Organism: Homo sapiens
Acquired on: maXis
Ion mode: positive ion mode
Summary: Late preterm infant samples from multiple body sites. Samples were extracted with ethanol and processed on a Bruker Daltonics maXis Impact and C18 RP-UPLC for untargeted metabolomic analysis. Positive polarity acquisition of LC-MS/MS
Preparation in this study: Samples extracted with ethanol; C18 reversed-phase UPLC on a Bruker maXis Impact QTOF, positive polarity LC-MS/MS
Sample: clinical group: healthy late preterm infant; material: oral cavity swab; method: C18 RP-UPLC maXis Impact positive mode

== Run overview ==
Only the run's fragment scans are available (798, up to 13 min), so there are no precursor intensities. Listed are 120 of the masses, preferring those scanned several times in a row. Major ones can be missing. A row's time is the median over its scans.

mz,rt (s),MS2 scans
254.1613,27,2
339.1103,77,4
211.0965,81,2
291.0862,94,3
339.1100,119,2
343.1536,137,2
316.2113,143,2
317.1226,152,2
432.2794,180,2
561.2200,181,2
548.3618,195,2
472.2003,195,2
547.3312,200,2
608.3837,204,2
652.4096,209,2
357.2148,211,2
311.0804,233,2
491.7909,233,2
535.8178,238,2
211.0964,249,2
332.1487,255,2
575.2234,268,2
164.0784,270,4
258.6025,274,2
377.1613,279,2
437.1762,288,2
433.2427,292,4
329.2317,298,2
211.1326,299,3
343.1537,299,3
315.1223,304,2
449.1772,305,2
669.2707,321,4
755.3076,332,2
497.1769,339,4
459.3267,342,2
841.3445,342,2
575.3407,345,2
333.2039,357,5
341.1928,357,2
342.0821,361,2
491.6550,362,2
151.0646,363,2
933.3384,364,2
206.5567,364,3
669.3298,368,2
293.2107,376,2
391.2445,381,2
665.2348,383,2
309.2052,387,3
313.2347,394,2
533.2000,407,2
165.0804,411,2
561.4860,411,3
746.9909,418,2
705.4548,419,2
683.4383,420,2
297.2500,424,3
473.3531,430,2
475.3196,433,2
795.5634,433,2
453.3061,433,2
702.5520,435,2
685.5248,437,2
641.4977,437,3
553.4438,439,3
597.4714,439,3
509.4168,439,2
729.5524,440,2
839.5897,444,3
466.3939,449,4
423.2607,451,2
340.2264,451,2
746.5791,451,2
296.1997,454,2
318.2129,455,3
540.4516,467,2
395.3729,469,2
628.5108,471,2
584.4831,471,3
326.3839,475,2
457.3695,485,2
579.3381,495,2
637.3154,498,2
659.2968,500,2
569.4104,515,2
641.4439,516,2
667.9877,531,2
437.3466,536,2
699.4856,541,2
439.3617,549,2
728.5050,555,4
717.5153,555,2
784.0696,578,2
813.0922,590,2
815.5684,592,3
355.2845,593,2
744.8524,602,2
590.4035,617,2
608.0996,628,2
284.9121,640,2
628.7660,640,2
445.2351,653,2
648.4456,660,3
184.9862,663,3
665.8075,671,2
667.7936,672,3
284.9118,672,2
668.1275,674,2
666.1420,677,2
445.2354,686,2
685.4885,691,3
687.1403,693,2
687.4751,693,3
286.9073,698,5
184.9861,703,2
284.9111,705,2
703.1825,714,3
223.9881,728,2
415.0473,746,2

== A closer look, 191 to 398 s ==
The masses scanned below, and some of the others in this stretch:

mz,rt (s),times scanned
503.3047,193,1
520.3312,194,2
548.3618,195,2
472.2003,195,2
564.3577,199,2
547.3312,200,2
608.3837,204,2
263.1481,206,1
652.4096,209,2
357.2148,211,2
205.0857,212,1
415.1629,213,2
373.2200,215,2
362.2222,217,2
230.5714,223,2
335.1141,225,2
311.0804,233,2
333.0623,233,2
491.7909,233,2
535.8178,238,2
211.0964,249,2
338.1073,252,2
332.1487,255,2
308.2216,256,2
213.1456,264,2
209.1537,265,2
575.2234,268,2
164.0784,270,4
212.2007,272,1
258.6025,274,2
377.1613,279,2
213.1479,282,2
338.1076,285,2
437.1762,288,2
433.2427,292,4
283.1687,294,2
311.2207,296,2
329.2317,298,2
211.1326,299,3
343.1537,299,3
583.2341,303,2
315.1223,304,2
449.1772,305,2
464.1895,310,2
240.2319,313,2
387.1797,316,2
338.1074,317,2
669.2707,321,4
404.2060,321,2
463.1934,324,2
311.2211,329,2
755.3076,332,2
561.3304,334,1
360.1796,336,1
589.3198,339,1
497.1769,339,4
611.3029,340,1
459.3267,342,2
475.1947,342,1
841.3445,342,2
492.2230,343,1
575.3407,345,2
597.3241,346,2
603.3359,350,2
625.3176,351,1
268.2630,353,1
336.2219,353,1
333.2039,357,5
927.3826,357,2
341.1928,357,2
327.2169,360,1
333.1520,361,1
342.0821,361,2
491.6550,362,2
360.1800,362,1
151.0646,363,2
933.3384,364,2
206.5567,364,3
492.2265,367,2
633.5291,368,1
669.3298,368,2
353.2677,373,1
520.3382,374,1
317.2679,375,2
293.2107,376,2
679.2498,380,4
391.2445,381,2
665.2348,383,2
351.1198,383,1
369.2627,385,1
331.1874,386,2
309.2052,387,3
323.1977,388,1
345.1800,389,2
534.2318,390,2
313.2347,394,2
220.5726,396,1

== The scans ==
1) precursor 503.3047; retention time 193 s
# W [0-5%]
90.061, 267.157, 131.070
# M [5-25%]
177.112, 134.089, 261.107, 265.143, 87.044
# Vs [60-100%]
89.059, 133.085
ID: Level 2: undecaethylene glycol | C22H46O12 | [M+H]+ | OCCOCCOCCOCCOCCOCCOCCOCCOCCOCCOCCO. Belongs to Organic oxygen compounds / Organooxygen compounds.
Peak assignments:
  87.044 C4H7O2+
  89.059 C4H9O2+ (piece *CCOCCO)
  131.070 C6H11O3+
  133.085 C6H13O3+ (piece *CCOCCOCCO)
  177.112 C8H17O4+ (piece *CCOCCOCCOCCO)

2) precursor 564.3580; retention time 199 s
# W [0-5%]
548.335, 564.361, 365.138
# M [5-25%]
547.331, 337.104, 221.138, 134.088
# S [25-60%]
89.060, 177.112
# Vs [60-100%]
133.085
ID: Level 3: C24H50O13 | [M+NH4]+ | dodecaethylene glycol or isomer | OCCOCCOCCOCCOCCOCCOCCOCCOCCOCCOCCOCCO. (Organooxygen compounds).
Peak assignments:
  89.060 C4H9O2+
  133.085 C6H13O3+
  177.112 C8H17O4+
  221.138 C10H21O5+
  547.331 C24H51O13+ loss of NH3
  564.361 C24H54NO13+ (precursor)

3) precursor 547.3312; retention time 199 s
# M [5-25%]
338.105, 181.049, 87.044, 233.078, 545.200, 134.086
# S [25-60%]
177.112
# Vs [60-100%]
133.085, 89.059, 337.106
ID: Comes out with scan 2, and together they fit one molecule, C24H50O13, as [M+NH4]+ there and [M+H]+ here. [M+H]+ of C24H50O13, probably dodecaethylene glycol, OCCOCCOCCOCCOCCOCCOCCOCCOCCOCCOCCOCCO. (p = 0.77). Likely class: Organooxygen compounds.
Peak assignments:
  87.044 C4H7O2+
  89.059 C4H9O2+ (piece *CCOCCO)
  133.085 C6H13O3+ (piece *CCOCCOCCO)
  177.112 C8H17O4+ (piece *CCOCCOCCOCCO)
  181.049 C9H9O4+
Ranked candidates for C24H50O13 [M+H]+:
  dodecaethylene glycol, OCCOCCOCCOCCOCCOCCOCCOCCOCCOCCOCCOCCO: 0.77
  not listed: 0.23

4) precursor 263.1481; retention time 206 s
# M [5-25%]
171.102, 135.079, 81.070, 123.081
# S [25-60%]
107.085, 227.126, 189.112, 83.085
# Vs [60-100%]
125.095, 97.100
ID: Tentative: MG 9:1;O2 (C12H22O6, [M+H]+). Belongs to monoacylglycerol.
Peak assignments:
  81.070 C6H9+ loss of C6H14O6
  83.085 C6H11+ loss of C6H12O6
  97.100 C7H13+ loss of C5H10O6
  107.085 C8H11+
  125.095 C8H13O+ loss of C4H10O5
  135.079 C9H11O+
  171.102 C9H15O3+ loss of C3H8O3
  189.112 C9H17O4+ loss of C3H6O2
  227.126 C12H19O4+ loss of 2 H2O

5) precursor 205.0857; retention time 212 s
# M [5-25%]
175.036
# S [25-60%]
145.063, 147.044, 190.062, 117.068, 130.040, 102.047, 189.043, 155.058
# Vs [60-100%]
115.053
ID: Best ion formula, uncertain: C12H13O3+. Possibly formed in the source. (p = 0.50).
Peak assignments:
  102.047 C8H6+•
  115.053 C9H7+ loss of C3H6O3
  147.044 C9H7O2+ loss of C3H6O
  190.062 C11H10O3+•

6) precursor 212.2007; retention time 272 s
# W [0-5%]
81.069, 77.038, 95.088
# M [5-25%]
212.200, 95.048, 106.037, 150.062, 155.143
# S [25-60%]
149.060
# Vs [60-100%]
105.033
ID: Best ion formula, uncertain: C13H26NO+.

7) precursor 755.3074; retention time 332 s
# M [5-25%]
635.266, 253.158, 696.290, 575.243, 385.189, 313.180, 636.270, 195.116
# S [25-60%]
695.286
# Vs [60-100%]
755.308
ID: Best ion formula, uncertain: C34H52NaO17+. (p = 0.67).
Peak assignments:
  195.116 C15H15+
  253.158 C18H21O+
  313.180 C20H25O3+
  575.243 C28H40NaO11+ loss of C6H12O6
  695.286 C32H48NaO15+ loss of C2H4O2
  755.308 C34H52NaO17+ (precursor)

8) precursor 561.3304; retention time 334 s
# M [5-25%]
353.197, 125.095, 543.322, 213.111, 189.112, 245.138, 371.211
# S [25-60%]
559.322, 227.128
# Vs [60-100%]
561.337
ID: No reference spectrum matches. No formula scored well.

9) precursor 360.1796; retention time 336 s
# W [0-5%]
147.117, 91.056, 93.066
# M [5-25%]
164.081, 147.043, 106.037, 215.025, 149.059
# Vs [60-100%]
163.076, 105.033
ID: Ion formula C20H26NO5+; adduct and structure open. This ion alone may not settle the call.

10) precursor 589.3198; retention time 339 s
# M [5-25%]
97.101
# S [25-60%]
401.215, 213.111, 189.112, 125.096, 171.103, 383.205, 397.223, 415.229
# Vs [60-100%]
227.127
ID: Best ion formula, uncertain: C29H49O12+.
Peak assignments:
  97.101 C7H13+
  125.096 C8H13O+
  189.112 C9H17O4+
  213.111 C11H17O4+
  227.127 C12H19O4+
  383.205 C20H31O7+
  397.223 C21H33O7+ loss of C8H16O5
  401.215 C20H33O8+ loss of C9H16O4
  415.229 C21H35O8+ loss of C8H14O4

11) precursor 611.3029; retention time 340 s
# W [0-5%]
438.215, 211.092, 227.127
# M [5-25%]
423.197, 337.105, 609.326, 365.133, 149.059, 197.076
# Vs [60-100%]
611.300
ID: Ion formula C29H48NaO12+; adduct and structure open. A better scan would help confirm this.

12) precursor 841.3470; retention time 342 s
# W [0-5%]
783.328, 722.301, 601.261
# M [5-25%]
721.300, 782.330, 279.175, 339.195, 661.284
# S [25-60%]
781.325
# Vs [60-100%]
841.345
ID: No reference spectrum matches. No formula scored well. Losses from the precursor: C2H4O2 to 781.325, C6H12O6 to 661.284.

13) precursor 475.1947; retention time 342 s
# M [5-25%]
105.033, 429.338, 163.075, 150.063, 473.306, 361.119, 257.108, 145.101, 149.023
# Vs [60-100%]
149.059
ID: Best ion formula, uncertain: C25H31O9+. (p = 0.61).
Peak assignments:
  105.033 C7H5O+
  145.101 C11H13+
  149.023 C8H5O3+
  149.059 C9H9O2+
  163.075 C10H11O2+
Ranked candidates for C25H30O9 [M+H]+:
  O=C(OCCOCCOCCOCCOCCOC(=O)c1ccccc1)C(=O)c1ccccc1: 0.49
  not listed: 0.51

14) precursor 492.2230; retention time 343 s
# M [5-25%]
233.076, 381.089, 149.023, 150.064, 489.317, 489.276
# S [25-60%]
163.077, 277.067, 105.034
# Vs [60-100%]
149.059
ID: Ion formula C25H34NO9+; adduct and structure open. This ion alone may not settle the call.

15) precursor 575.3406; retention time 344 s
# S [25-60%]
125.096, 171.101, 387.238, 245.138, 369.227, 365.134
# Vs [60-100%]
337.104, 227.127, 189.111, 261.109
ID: Best ion formula, uncertain: C29H51O11+. (p = 0.69).
Peak assignments:
  125.096 C8H13O+
  171.101 C9H15O3+
  189.111 C9H17O4+
  227.127 C12H19O4+
  245.138 C12H21O5+
  369.227 C20H33O6+
  387.238 C20H35O7+ loss of C9H16O4

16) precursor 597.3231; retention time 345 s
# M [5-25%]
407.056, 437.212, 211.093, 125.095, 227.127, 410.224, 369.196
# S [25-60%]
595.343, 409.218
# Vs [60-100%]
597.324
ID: Ion formula C29H50NaO11+; adduct and structure open. A better scan would help confirm this.

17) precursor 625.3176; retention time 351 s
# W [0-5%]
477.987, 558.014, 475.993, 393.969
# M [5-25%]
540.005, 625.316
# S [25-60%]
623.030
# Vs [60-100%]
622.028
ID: Best ion formula, uncertain: C30H50NaO12+. A better scan would help confirm this. Much of the strong signal is not assigned to this ion.

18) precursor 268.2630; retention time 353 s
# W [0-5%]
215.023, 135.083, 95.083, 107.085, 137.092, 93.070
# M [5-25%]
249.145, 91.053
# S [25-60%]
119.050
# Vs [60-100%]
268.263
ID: Best ion formula, uncertain: C17H34NO+.

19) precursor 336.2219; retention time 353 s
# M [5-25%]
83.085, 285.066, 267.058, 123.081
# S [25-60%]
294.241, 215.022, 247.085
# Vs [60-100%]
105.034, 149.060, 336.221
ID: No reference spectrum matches. No formula scored well. Low-mass fragments fit 123.081 C8H11O+, 83.085 C6H11+.

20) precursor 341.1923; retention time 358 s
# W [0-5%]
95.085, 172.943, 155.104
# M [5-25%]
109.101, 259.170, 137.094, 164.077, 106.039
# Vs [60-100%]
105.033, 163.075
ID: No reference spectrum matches. Candidate ion formulas, none certain: C14H25N6O4+, score 0.11. Low-mass fragments fit 109.101 C8H13+, 106.039 C5H4N3+.

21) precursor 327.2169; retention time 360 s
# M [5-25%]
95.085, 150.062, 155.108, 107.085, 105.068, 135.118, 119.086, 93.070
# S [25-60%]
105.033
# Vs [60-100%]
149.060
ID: Likely formula C18H30O5 ([M+H]+, ion C18H31O5+). (p = 0.75).
Peak assignments:
  93.070 C7H9+
  95.085 C7H11+
  105.033 C7H5O+
  107.085 C8H11+
  119.086 C9H11+
  149.060 C9H9O2+

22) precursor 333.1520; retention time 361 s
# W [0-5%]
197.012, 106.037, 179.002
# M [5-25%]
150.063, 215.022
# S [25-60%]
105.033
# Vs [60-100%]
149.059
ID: [M+NH4]+ of C18H18O5, probably Diethylene glycol dibenzoate, O=C(OCCOCCOC(=O)c1ccccc1)c1ccccc1. The selected precursor is its M+1 isotope peak. (p = 0.83)

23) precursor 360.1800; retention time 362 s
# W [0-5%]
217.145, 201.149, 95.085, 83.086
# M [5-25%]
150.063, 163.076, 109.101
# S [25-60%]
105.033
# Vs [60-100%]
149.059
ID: Best ion formula, uncertain: C20H26NO5+. (p = 0.53).
Peak assignments:
  105.033 C7H5O+
  109.101 C8H13+
  149.059 C9H9O2+

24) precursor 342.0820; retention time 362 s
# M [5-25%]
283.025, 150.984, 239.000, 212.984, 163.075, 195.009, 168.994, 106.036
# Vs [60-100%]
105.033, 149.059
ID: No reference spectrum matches. Candidate ion formulas, none certain: C9H23NNaO7P2+, score 0.19.

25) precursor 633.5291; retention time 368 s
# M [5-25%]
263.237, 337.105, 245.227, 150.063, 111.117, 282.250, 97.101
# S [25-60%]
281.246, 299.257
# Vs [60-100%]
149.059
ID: Best ion formula, uncertain: C36H73O8+. (p = 0.67).
Peak assignments:
  97.101 C7H13+
  111.117 C8H15+
  149.059 C9H9O2+
  245.227 C18H29+
  263.237 C18H31O+
  281.246 C18H33O2+
  299.257 C18H35O3+

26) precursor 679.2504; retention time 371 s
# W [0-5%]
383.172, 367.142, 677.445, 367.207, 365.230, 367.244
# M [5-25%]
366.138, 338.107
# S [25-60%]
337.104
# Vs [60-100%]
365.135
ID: Best ion formula, uncertain: C38H40NaO10+. This ion alone may not settle the call. (p = 0.62).
Peak assignments:
  337.104 C18H18NaO5+
  365.135 C20H22NaO5+

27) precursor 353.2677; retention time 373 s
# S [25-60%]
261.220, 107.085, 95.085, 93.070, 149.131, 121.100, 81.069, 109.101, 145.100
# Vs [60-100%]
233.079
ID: Ion formula C21H37O4+; adduct and structure open. (p = 0.98).
Peak assignments:
  81.069 C6H9+
  93.070 C7H9+
  95.085 C7H11+
  107.085 C8H11+
  109.101 C8H13+
  121.100 C9H13+
  149.131 C11H17+
  261.220 C18H29O+ loss of C3H8O3

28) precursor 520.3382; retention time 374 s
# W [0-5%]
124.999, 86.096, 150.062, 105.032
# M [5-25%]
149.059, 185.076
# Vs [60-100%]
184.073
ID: Probably LPC 18:2, C26H50NO7P, as [M+H]+. (p = 0.83).
Peak assignments:
  149.059 C9H9O2+
  184.073 C5H15NO4P+

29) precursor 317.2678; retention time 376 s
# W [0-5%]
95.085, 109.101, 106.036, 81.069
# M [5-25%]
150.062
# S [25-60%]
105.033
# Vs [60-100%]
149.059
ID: Likely formula C18H36O4 ([M+H]+, ion C18H37O4+).

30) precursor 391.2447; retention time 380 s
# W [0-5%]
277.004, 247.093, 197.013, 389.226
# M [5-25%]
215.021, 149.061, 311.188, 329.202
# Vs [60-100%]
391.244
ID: Best ion formula, uncertain: C21H36NaO5+.

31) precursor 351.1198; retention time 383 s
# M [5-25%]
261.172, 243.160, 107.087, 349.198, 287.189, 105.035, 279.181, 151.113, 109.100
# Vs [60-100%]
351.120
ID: Best ion formula, uncertain: C21H19O5+. A better scan would help confirm this.

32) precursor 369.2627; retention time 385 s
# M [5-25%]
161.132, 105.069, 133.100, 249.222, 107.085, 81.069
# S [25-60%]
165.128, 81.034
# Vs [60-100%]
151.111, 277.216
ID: Probably MG 18:3;O, C21H36O5, as [M+H]+. (p = 0.72).
Peak assignments:
  81.034 C5H5O+
  81.069 C6H9+
  105.069 C8H9+
  107.085 C8H11+
  151.111 C10H15O+
  161.132 C12H17+
  165.128 C11H17O+
  249.222 C17H29O+ loss of C4H8O4
  277.216 C18H29O2+ loss of C3H8O3

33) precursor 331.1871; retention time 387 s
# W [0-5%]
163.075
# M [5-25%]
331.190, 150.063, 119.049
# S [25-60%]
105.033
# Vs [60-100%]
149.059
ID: Tentatively 2-(2-heptoxyethoxy)ethyl benzoate, CCCCCCCOCCOCCOC(=O)c1ccccc1 (C18H28O4, [M+Na]+). (p = 0.58).
Peak assignments:
  105.033 C7H5O+
  119.049 C8H7O+
  149.059 C9H9O2+ loss of C9H19NaO2
  331.190 C18H28NaO4+ (precursor)
Ranked candidates for C18H28O4 [M+Na]+:
  2-(2-heptoxyethoxy)ethyl benzoate, CCCCCCCOCCOCCOC(=O)c1ccccc1: 0.58
  not listed: 0.42

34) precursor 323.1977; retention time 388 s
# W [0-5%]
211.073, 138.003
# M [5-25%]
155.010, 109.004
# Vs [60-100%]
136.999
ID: [M+H]+ of C15H31O5P, probably butyl 3-dibutoxyphosphorylpropanoate, CCCCOC(=O)CCP(=O)(OCCCC)OCCCC. (p = 0.72). Likely class: Organic phosphonic acids and derivatives.
Peak assignments:
  109.004 C2H6O3P+
  136.999 C3H6O4P+ loss of C12H26O
  155.010 C3H8O5P+ loss of C12H24
  211.073 C7H16O5P+ loss of C8H16
Ranked candidates for C15H31O5P [M+H]+:
  butyl 3-dibutoxyphosphorylpropanoate, CCCCOC(=O)CCP(=O)(OCCCC)OCCCC: 0.72
  not listed: 0.28

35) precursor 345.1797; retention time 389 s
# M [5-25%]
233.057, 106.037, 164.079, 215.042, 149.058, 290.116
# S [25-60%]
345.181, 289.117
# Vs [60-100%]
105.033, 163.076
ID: Appears at about the same time as scan 34, and together they fit one molecule, C15H31O5P, as [M+H]+ there and [M+Na]+ here. The ion is then C15H31NaO5P+.
Peak assignments:
  105.033 C7H5O+
  163.076 C10H11O2+
  289.117 C11H23NaO5P+ loss of C4H8
  345.181 C15H31NaO5P+ (precursor)
Ranked candidates for C15H31O5P [M+Na]+:
  butyl 3-dibutoxyphosphorylpropanoate, CCCCOC(=O)CCP(=O)(OCCCC)OCCCC: 0.33
  butyl 2-dibutoxyphosphorylpropanoate, CCCCOC(=O)C(C)P(=O)(OCCCC)OCCCC: 0.05
  not listed: 0.62

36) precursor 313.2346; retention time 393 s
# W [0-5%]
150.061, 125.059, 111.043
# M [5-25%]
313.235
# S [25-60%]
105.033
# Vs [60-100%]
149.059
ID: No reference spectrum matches. Candidate ion formulas, none certain: C16H34NaO4+, score 0.11.

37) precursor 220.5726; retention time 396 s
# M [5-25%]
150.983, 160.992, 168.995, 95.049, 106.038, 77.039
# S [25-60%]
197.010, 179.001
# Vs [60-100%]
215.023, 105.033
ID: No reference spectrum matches. No formula scored well.

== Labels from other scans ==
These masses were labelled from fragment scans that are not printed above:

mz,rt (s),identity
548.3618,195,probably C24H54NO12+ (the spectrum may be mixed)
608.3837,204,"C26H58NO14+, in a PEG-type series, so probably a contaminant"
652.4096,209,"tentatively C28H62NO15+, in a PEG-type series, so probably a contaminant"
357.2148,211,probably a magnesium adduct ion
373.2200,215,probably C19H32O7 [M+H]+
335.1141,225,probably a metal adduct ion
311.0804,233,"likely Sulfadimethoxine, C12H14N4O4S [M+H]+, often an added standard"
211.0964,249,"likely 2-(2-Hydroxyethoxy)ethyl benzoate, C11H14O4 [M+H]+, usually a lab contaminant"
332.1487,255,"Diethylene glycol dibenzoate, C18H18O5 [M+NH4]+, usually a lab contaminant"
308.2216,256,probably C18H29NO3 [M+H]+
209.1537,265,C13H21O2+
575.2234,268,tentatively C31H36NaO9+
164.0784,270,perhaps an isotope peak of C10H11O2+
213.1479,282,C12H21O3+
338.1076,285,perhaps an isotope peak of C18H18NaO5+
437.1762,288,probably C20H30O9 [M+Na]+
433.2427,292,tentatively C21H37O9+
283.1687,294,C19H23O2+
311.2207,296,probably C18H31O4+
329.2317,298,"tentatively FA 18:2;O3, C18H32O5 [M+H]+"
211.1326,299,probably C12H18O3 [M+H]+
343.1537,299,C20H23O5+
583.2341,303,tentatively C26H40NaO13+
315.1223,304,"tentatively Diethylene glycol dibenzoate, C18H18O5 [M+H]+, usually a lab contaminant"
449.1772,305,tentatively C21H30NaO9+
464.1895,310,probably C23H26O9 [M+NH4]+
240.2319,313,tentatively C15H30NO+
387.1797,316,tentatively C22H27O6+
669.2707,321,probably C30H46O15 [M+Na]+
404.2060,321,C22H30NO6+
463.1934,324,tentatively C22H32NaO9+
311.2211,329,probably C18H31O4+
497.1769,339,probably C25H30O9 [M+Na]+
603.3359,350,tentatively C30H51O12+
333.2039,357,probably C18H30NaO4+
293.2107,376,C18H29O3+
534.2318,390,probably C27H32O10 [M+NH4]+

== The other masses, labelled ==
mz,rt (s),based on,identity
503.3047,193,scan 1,"putatively undecaethylene glycol, C22H46O12 [M+H]+, usually a lab contaminant"
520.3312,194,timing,"probably [M+NH4]+ of the molecule that gives 503.3047 (putatively undecaethylene glycol), usually a lab contaminant"
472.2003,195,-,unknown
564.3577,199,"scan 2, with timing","probably [M+NH4]+ of the molecule that gives 547.3312 (likely dodecaethylene glycol), usually a lab contaminant"
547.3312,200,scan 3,"likely dodecaethylene glycol, C24H50O13 [M+H]+, usually a lab contaminant"
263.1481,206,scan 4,"tentatively MG 9:1;O2 or an isomer, C12H22O6 [M+H]+"
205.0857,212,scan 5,tentatively C12H13O3+
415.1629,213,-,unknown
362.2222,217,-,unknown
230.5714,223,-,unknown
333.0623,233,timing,"probably [M+Na]+ of the molecule that gives 311.0804 (likely Sulfadimethoxine), often an added standard"
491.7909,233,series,"probably a PEG-type polymer or detergent, in a series with steps of C2H4O"
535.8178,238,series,"probably a PEG-type polymer or detergent, in a series with steps of C2H4O"
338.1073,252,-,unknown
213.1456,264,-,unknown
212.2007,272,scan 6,tentatively C13H26NO+
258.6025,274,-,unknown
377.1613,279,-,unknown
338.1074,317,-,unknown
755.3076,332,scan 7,tentatively C34H52NaO17+
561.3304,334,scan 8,unknown
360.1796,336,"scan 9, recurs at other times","probably C20H26NO5+ (perhaps background, or a peak's tail)"
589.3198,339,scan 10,tentatively C29H49O12+
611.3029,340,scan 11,probably C29H48NaO12+
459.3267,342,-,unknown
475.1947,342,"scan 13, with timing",probably [M+H]+ of the molecule that gives 497.1769 (C25H30O9)
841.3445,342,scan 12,unknown
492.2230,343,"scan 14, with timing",probably [M+NH4]+ of the molecule that gives 497.1769 (C25H30O9)
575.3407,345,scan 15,tentatively C29H51O11+
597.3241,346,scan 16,probably C29H50NaO11+
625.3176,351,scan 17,tentatively C30H50NaO12+ (the spectrum may be mixed)
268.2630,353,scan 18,tentatively C17H34NO+
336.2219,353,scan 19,unknown
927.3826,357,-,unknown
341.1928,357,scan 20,unknown
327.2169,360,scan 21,probably C18H30O5 [M+H]+
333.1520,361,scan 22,perhaps an isotope peak of C18H22NO5+
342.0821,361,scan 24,unknown
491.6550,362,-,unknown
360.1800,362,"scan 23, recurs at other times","tentatively C20H26NO5+ (perhaps background, or a peak's tail)"
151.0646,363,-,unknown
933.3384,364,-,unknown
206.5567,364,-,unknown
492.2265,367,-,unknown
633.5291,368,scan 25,tentatively C36H73O8+
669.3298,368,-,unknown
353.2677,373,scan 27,C21H37O4+
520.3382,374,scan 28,"likely LPC 18:2, C26H50NO7P [M+H]+"
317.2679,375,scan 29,probably C18H36O4 [M+H]+
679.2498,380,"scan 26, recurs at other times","tentatively C38H40NaO10+ (perhaps background, or a peak's tail)"
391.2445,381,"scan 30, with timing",probably [M+Na]+ of the molecule that gives 369.2627 (likely MG 18:3;O)
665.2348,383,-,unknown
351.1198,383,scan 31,tentatively C21H19O5+
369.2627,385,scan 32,"likely MG 18:3;O, C21H36O5 [M+H]+"
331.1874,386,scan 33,"tentatively 2-(2-heptoxyethoxy)ethyl benzoate, C18H28O4 [M+Na]+, usually a lab contaminant"
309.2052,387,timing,"probably [M+H]+ of the molecule that gives 331.1874 (tentatively 2-(2-heptoxyethoxy)ethyl benzoate), usually a lab contaminant"
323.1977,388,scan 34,"likely butyl 3-dibutoxyphosphorylpropanoate, C15H31O5P [M+H]+, usually a lab contaminant"
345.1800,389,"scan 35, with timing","probably [M+Na]+ of the molecule that gives 323.1977 (likely butyl 3-dibutoxyphosphorylpropanoate), usually a lab contaminant"
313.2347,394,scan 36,unknown
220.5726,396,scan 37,unknown

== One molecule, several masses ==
- At 193 s, 2 masses probably come from one molecule, putatively undecaethylene glycol (C22H46O12), usually a lab contaminant: 503.3047 [M+H]+ and 520.3312 [M+NH4]+.
- At 200 s, 2 masses probably come from one molecule, likely dodecaethylene glycol (C24H50O13), usually a lab contaminant: 547.3312 [M+H]+ and 564.3577 [M+NH4]+.
- At 233 s, 2 masses probably come from one molecule, likely Sulfadimethoxine (C12H14N4O4S), often an added standard: 311.0804 [M+H]+ and 333.0623 [M+Na]+.
- At 339 s, 3 masses probably come from one molecule, C25H30O9: 497.1769 [M+Na]+, 475.1947 [M+H]+ and 492.2230 [M+NH4]+.
- At 385 s, 2 masses probably come from one molecule, likely MG 18:3;O (C21H36O5): 369.2627 [M+H]+ and 391.2445 [M+Na]+.
- At 386 s, 2 masses probably come from one molecule, tentatively 2-(2-heptoxyethoxy)ethyl benzoate (C18H28O4), usually a lab contaminant: 331.1874 [M+Na]+ and 309.2052 [M+H]+.
- At 388 s, 2 masses probably come from one molecule, likely butyl 3-dibutoxyphosphorylpropanoate (C15H31O5P), usually a lab contaminant: 323.1977 [M+H]+ and 345.1800 [M+Na]+.